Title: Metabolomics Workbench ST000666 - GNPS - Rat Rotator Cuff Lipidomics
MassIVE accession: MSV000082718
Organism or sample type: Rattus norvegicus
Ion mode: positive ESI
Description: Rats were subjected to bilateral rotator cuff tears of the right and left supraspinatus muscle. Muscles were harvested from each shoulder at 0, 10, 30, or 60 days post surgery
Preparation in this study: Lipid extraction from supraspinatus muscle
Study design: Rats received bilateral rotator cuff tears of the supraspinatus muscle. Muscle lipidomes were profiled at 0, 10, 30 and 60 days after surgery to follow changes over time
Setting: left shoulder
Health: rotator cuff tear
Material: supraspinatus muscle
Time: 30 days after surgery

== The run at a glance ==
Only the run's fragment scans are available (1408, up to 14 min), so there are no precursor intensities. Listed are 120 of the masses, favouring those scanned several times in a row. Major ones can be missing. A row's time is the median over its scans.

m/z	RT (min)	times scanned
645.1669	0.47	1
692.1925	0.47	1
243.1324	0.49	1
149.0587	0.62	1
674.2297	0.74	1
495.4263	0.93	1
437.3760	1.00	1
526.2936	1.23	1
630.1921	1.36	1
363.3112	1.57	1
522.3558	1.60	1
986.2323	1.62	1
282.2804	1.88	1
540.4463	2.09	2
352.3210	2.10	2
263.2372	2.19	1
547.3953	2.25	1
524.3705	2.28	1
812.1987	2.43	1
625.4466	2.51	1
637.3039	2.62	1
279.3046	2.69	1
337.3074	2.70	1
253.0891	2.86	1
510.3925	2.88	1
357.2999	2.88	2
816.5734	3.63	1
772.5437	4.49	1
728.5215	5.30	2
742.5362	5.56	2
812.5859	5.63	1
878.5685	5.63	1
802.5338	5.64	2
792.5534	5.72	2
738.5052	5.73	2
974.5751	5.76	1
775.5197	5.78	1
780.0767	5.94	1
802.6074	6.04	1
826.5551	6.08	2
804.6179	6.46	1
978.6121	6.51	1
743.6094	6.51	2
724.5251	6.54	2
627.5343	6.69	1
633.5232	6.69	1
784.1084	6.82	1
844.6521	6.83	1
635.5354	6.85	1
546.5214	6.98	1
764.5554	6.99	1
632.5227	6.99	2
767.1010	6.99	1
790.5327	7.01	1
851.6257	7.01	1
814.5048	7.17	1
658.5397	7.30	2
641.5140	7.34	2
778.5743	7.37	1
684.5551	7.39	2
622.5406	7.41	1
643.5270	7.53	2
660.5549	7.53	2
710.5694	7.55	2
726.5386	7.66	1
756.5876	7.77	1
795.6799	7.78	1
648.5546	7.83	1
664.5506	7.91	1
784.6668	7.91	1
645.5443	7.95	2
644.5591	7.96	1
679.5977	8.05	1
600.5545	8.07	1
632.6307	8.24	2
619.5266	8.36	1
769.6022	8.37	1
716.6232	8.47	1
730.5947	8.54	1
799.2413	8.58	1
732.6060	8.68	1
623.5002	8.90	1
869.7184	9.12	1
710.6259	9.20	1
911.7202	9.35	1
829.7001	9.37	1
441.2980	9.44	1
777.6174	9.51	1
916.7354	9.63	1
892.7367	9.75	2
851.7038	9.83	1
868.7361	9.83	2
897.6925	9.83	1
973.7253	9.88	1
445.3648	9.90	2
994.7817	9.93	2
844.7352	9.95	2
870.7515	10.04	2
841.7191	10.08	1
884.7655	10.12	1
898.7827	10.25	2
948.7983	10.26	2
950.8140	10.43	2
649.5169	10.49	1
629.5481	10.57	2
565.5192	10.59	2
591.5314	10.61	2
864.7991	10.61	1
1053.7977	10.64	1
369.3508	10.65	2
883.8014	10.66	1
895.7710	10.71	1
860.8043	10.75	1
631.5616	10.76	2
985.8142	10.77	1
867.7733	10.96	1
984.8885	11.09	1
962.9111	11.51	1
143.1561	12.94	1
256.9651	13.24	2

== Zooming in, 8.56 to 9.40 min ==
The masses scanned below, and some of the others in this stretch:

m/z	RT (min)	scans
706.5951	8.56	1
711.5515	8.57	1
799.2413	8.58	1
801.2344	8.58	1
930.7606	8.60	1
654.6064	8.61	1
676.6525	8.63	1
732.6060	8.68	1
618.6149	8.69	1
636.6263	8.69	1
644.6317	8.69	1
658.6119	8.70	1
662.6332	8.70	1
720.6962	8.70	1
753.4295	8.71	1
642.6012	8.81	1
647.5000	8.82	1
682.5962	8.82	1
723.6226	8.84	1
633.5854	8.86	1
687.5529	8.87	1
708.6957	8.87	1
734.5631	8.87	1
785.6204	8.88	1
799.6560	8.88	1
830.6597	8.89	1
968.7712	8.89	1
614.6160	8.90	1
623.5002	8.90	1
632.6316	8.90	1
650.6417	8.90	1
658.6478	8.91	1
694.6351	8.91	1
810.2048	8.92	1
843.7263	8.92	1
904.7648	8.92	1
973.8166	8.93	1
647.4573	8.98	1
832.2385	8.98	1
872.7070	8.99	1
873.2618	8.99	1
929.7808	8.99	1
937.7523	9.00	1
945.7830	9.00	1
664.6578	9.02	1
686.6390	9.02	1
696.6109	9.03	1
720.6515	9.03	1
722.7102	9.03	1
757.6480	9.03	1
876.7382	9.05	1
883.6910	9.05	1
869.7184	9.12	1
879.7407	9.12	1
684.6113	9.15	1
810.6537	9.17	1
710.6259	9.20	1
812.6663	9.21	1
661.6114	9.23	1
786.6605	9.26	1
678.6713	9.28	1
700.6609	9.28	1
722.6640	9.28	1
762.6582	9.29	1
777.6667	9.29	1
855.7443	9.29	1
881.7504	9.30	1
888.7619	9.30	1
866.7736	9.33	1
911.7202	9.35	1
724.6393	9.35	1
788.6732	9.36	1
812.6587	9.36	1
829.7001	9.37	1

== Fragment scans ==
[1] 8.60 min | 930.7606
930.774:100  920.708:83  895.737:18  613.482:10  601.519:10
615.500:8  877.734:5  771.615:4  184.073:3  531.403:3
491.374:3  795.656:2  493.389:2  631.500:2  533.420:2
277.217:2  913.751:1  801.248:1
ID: Ion formula probably C57H102NO8+. What was isolated is the M+2 isotope of that ion.

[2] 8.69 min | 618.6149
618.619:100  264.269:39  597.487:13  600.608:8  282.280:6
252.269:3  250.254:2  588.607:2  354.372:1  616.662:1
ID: Ion formula C41H80NO2+; adduct and structure open. Class: Sphingolipids.
Annotated peaks: 250.254 = C17H32N+; 252.269 = C17H34N+; 264.269 = C18H34N+; 282.280 = C18H36NO+; 588.607 = C40H78NO+ (CH2O lost); 600.608 = C41H78NO+ (H2O lost); 618.619 = precursor

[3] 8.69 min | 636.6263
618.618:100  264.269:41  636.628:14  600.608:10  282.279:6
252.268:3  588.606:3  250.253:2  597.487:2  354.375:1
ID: Level 3: Cer 18:1;O2/23:0 | C41H81NO3 | [M+H]+.
Annotated peaks: 264.269 = C18H34N+; 282.279 = C18H36NO+; 600.608 = C41H78NO+ (2 H2O lost); 618.618 = C41H80NO2+ (H2O lost); 636.628 = precursor

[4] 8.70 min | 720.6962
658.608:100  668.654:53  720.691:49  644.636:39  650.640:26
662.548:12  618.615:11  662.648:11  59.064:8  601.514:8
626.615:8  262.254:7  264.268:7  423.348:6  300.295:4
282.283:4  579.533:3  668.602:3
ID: Ion formula probably C48H91NNaO+. Some main peaks are unassigned, so the spectrum may be mixed.

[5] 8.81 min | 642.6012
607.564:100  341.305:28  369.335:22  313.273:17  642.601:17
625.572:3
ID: [M+NH4]+ of DG 36:0, C39H76O5 (rule-based lipid annotation).
Annotated peaks: 313.273 = C19H37O3+; 341.305 = C21H41O3+; 369.335 = C23H45O3+; 607.564 = C39H75O4+ (H2O + NH3 lost); 642.601 = precursor

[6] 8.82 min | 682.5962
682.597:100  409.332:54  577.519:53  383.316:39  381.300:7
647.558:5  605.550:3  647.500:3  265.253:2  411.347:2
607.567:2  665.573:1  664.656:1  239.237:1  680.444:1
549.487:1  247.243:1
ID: Ion formula C41H80NO6+; adduct and structure open. Class: Glycerolipids.
Annotated peaks: 381.300 = C23H41O4+; 383.316 = C23H43O4+; 409.332 = C25H45O4+; 577.519 = C37H69O4+; 605.550 = C39H73O4+ (C2H7NO2 lost); 647.558 = C41H75O5+ (H2O + NH3 lost); 682.597 = precursor

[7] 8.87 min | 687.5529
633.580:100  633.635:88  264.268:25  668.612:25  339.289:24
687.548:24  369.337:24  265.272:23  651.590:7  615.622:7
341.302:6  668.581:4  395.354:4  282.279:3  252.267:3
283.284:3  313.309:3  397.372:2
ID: Ion formula C41H76NaO6+; adduct and structure open. This scan alone may not settle the call. Some main peaks are unassigned, so the spectrum may be mixed.

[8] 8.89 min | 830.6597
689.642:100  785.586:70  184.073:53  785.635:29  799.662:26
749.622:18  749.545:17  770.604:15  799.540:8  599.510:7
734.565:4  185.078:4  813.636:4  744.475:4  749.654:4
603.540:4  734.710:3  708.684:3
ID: Ion formula C47H93NO8P+; adduct and structure open. Class: Glycerophospholipids.
Annotated peaks: 184.073 = C5H15NO4P+; 689.642 = C45H85O4+; 749.622 = C46H86O5P+; 770.604 = C44H85NO7P+ (C3H8O lost)

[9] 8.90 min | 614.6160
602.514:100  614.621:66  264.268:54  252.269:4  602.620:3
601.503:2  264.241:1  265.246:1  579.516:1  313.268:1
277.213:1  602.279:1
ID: Reads as inorganic or metal-containing ion.

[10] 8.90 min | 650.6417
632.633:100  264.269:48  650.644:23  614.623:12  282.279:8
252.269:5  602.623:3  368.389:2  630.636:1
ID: Fragments are those of a ceramide. Mass fits Cer 18:1;O2/24:0, C42H83NO3, as [M+H]+.
Annotated peaks: 252.269 = C17H34N+; 264.269 = C18H34N+; 282.279 = C18H36NO+; 614.623 = C42H80NO+ (2 H2O lost); 632.633 = C42H82NO2+ (H2O lost); 650.644 = precursor

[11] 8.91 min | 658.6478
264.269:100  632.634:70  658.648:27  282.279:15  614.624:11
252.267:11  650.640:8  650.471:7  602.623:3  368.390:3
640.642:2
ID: Ion formula probably C44H84NO2+. Class: Sphingolipids. This scan alone may not settle the call.
Annotated peaks: 252.267 = C17H34N+; 264.269 = C18H34N+; 282.279 = C18H36NO+; 614.624 = C42H80NO+ (C2H4O lost); 632.634 = C42H82NO2+ (C2H2 lost); 658.648 = precursor

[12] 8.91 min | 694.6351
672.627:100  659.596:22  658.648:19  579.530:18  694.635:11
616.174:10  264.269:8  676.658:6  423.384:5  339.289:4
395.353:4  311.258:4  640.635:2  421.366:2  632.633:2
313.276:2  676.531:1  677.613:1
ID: Ion formula C43H84NO5+; adduct and structure open. Some main peaks are unassigned, so the spectrum may be mixed.

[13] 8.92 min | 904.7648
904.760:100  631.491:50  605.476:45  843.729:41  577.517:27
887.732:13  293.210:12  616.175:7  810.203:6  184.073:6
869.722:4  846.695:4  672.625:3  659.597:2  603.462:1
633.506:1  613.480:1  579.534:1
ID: Ion formula C55H102NO8+; adduct and structure open. Class: Glycerolipids.
Annotated peaks: 293.210 = C18H29O3+; 577.517 = C37H69O4+; 605.476 = C37H65O6+; 631.491 = C39H67O6+; 843.729 = C53H97NO6+•; 869.722 = C55H97O7+ (H2O + NH3 lost); 887.732 = C55H99O8+ (NH3 lost); 904.760 = precursor

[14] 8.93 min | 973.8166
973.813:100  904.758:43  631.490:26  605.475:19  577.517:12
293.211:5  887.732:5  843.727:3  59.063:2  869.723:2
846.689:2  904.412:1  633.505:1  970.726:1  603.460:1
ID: Ion formula probably C59H109N2O8+. This ion alone may not settle the call.
Annotated peaks: 293.211 = C18H29O3+; 843.727 = C57H95O4+; 869.723 = C55H97O7+; 887.732 = C55H99O8+ (C4H10N2 lost); 904.758 = C55H102NO8+ (C4H7N lost); 973.813 = precursor

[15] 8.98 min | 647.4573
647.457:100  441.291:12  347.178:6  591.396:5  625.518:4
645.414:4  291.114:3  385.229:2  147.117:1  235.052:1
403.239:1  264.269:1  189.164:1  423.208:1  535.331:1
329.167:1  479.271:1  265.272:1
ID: C42H64O3P+; most likely C42H63O3P as [M+H]+. No structure assigned. Class: Benzene and substituted derivatives.
Structure candidates for C42H63O3P [M+H]+, most likely first: Irgafos 168, CC(C)(C)c1ccc(OP(Oc2ccc(C(C)(C)C)cc2C(C)(C)C)Oc2ccc(C(C)(C)C)cc2C(C)(C)C)c(C(C)(C)C)c1: 0.40; tris(3,5-ditert-butylphenyl) phosphite, CC(C)(C)c1cc(OP(Oc2cc(C(C)(C)C)cc(C(C)(C)C)c2)Oc2cc(C(C)(C)C)cc(C(C)(C)C)c2)cc(C(C)(C)C)c1: 0.03; none of these: 0.57
Annotated peaks: 147.117 = C11H15+; 189.164 = C14H21+; 235.052 = C12H12O3P+; 291.114 = C16H20O3P+; 403.239 = C24H36O3P+; 423.208 = C26H32O3P+; 479.271 = C30H40O3P+; 591.396 = C38H56O3P+ (C4H8 lost); 647.457 = precursor

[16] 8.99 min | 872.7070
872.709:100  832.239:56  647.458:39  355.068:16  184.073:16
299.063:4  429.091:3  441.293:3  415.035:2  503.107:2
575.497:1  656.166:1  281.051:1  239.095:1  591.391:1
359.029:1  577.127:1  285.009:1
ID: Ion formula probably C50H99NO8P+. This scan alone may not settle the call.

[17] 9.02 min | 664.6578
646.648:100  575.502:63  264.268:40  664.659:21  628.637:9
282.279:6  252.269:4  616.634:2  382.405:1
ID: Level 3: Cer 18:1;O2/25:0 | C43H85NO3 | [M+H]+.
Annotated peaks: 264.268 = C18H34N+; 282.279 = C18H36NO+; 628.637 = C43H82NO+ (2 H2O lost); 646.648 = C43H84NO2+ (H2O lost); 664.659 = precursor

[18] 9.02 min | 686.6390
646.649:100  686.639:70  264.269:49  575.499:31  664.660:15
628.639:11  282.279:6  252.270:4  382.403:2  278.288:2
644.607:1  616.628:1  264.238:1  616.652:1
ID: Appears at about the same time as scan 17, and the two masses fit one molecule, C43H85NO3, as [M+H]+ there and [M+Na]+ here. A weak lead: Cer 43:1;O2, C43H85NO3, [M+Na]+. This ion alone may not settle the call.
Annotated peaks: 252.270 = C17H34N+; 264.269 = C18H34N+; 282.279 = C18H36NO+; 686.639 = precursor

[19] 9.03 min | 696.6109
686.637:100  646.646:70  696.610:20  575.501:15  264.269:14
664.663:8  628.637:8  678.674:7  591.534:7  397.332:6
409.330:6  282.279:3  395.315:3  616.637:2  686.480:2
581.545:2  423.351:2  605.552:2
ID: Ion formula C42H82NO6+; adduct and structure open. This scan alone may not settle the call. Some main peaks are unassigned, so the spectrum may be mixed.

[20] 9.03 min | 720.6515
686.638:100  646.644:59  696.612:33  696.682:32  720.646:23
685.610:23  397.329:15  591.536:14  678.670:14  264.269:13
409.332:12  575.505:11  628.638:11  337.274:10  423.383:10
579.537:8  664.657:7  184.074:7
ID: Ion formula probably C45H86NO5+.

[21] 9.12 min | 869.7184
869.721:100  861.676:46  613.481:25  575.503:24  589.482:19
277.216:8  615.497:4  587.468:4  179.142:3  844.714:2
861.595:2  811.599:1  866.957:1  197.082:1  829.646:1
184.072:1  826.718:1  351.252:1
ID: Ion formula C55H97O7+; adduct and structure open. Class: Glycerolipids.
Annotated peaks: 179.142 = C12H19O+; 277.216 = C18H29O2+; 575.503 = C37H67O4+; 587.468 = C37H63O5+; 589.482 = C37H65O5+; 613.481 = C39H65O5+; 615.497 = C39H67O5+; 869.721 = precursor

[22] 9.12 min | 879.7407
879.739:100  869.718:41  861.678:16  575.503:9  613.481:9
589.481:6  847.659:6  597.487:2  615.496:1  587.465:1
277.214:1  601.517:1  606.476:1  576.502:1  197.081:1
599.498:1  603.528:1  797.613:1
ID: Ion formula probably C57H99O6+.

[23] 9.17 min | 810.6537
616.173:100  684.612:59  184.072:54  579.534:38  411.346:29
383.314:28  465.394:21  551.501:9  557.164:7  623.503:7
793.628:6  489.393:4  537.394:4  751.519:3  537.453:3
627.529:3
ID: The ion is best explained as C51H88NO6+.
Annotated peaks: 383.314 = C23H43O4+; 411.346 = C25H47O4+; 465.394 = C29H53O4+; 489.393 = C31H53O4+; 551.501 = C35H67O4+; 579.534 = C37H71O4+; 623.503 = C41H67O4+

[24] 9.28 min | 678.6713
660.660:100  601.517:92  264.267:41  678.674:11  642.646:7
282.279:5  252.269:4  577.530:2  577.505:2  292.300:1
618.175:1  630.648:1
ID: ceramide; Cer 18:1;O2/26:0; C44H87NO3; [M+H]+.
Annotated peaks: 264.267 = C18H34N+; 282.279 = C18H36NO+; 678.674 = precursor

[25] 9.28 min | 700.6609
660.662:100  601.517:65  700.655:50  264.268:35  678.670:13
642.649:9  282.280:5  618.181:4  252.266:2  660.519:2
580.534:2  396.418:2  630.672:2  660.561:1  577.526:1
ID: A weak lead: Cer 44:1;O2, C44H87NO3, [M+Na]+. This ion alone may not settle the call.
Annotated peaks: 264.268 = C18H34N+; 282.280 = C18H36NO+; 642.649 = C42H85NNaO+ (C2H2O2 lost); 700.655 = precursor

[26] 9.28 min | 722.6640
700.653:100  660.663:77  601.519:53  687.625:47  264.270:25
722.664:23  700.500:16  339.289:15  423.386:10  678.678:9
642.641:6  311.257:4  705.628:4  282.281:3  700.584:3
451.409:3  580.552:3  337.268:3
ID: Ion formula probably C45H88NO5+.

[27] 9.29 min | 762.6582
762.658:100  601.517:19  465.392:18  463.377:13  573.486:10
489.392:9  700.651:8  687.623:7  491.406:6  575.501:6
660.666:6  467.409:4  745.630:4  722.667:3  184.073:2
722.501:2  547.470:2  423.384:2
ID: Ion formula C47H88NO6+; adduct and structure open. Class: Glycerolipids.
Annotated peaks: 423.384 = C27H51O3+; 463.377 = C29H51O4+; 465.392 = C29H53O4+; 467.409 = C29H55O4+; 489.392 = C31H53O4+; 547.470 = C35H63O4+; 573.486 = C37H65O4+; 575.501 = C37H67O4+; 601.517 = C39H69O4+; 660.666 = C44H86NO2+; 762.658 = precursor

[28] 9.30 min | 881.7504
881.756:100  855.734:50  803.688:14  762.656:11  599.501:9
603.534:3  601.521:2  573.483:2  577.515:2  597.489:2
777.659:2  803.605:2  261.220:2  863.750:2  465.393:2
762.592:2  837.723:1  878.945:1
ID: Ion formula probably C57H101O6+. This scan alone may not settle the call.

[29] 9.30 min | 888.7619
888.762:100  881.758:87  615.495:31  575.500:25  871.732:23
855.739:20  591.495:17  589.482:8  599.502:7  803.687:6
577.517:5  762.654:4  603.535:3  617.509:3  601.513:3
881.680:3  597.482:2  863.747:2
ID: Ion formula C55H102NO7+; adduct and structure open. This scan alone may not settle the call.

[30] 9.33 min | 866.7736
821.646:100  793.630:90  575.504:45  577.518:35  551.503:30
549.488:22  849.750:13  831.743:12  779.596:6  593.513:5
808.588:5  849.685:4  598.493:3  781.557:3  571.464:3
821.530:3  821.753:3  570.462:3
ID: Ion formula C53H104NO7+; adduct and structure open. This scan alone may not settle the call.

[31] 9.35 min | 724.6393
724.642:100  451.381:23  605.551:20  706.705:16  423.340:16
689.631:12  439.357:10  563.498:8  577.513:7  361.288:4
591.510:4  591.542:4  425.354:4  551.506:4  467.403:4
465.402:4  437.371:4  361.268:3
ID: Ion formula C44H86NO6+; adduct and structure open. This scan alone may not settle the call.

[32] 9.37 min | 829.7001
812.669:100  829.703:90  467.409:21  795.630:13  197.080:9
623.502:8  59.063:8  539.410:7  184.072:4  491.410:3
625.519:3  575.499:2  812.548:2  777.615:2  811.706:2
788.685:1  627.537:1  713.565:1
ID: Ion formula C51H93N2O6+; adduct and structure open. This ion alone may not settle the call.

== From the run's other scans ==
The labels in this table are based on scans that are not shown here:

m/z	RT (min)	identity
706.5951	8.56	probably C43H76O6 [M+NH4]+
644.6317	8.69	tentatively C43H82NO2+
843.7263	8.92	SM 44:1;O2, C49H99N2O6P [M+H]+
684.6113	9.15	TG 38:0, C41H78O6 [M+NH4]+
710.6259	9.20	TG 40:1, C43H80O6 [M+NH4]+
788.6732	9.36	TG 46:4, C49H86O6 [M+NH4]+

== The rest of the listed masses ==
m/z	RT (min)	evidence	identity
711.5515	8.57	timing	probably [M+Na]+ of the molecule that gives 706.5951 (C43H76O6)
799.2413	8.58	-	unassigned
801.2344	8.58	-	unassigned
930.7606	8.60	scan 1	perhaps an isotope peak of C57H102NO8+
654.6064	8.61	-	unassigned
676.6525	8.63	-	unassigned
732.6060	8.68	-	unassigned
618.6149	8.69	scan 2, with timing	probably [M+H-H2O]+ of the molecule that gives 636.6263 (Cer 18:1;O2/23:0)
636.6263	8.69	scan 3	Cer 18:1;O2/23:0, C41H81NO3 [M+H]+
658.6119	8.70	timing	probably [M+Na]+ of the molecule that gives 636.6263 (Cer 18:1;O2/23:0)
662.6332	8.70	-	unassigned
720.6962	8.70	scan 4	tentatively C48H91NNaO+ (the spectrum may be mixed)
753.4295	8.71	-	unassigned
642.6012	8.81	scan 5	DG 36:0, C39H76O5 [M+NH4]+
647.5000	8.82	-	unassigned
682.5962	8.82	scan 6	C41H80NO6+
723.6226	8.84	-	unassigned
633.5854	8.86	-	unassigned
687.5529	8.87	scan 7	probably C41H76NaO6+ (the spectrum may be mixed)
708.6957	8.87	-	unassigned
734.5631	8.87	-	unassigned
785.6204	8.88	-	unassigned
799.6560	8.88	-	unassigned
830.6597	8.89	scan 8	C47H93NO8P+
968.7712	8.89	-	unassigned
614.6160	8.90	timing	probably [M+H-2H2O]+ of the molecule that gives 650.6417 (Cer 18:1;O2/24:0)
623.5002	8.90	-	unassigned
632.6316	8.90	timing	probably [M+H-H2O]+ of the molecule that gives 650.6417 (Cer 18:1;O2/24:0)
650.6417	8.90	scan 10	Cer 18:1;O2/24:0, C42H83NO3 [M+H]+
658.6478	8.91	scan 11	tentatively C44H84NO2+
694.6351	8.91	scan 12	probably C43H84NO5+ (the spectrum may be mixed)
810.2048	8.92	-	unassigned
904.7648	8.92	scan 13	C55H102NO8+
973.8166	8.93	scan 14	tentatively C59H109N2O8+
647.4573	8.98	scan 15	probably C42H63O3P [M+H]+
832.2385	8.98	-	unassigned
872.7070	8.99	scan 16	tentatively C50H99NO8P+
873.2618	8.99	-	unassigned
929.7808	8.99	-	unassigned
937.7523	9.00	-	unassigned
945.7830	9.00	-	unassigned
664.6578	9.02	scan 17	Cer 18:1;O2/25:0, C43H85NO3 [M+H]+
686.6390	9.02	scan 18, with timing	probably [M+Na]+ of the molecule that gives 664.6578 (Cer 18:1;O2/25:0)
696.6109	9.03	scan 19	probably C42H82NO6+ (the spectrum may be mixed)
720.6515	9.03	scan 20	tentatively C45H86NO5+
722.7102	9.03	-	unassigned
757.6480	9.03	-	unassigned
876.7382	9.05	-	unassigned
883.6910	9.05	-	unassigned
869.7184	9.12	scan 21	C55H97O7+
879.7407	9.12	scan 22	tentatively C57H99O6+
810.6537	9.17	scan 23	C51H88NO6+
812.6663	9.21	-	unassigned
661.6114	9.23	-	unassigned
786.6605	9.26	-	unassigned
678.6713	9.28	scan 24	Cer 18:1;O2/26:0, C44H87NO3 [M+H]+
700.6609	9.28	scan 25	tentatively Cer 44:1;O2, C44H87NO3 [M+Na]+
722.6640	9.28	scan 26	tentatively C45H88NO5+
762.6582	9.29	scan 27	C47H88NO6+
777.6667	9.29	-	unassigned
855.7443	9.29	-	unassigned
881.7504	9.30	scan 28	tentatively C57H101O6+
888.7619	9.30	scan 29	probably C55H102NO7+
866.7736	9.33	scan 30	probably C53H104NO7+
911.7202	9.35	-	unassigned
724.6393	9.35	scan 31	probably C44H86NO6+
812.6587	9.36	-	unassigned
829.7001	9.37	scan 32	probably C51H93N2O6+

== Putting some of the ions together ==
- At 8.56 min, 2 masses probably come from one molecule, C43H76O6: 706.5951 [M+NH4]+ and 711.5515 [M+Na]+.
- At 8.69 min, 3 masses probably come from one molecule, Cer 18:1;O2/23:0 (C41H81NO3): 636.6263 [M+H]+, 658.6119 [M+Na]+ and 618.6149 [M+H-H2O]+.
- At 8.90 min, 3 masses probably come from one molecule, Cer 18:1;O2/24:0 (C42H83NO3): 650.6417 [M+H]+, 632.6316 [M+H-H2O]+ and 614.6160 [M+H-2H2O]+.
- At 9.02 min, 2 masses probably come from one molecule, Cer 18:1;O2/25:0 (C43H85NO3): 664.6578 [M+H]+ and 686.6390 [M+Na]+.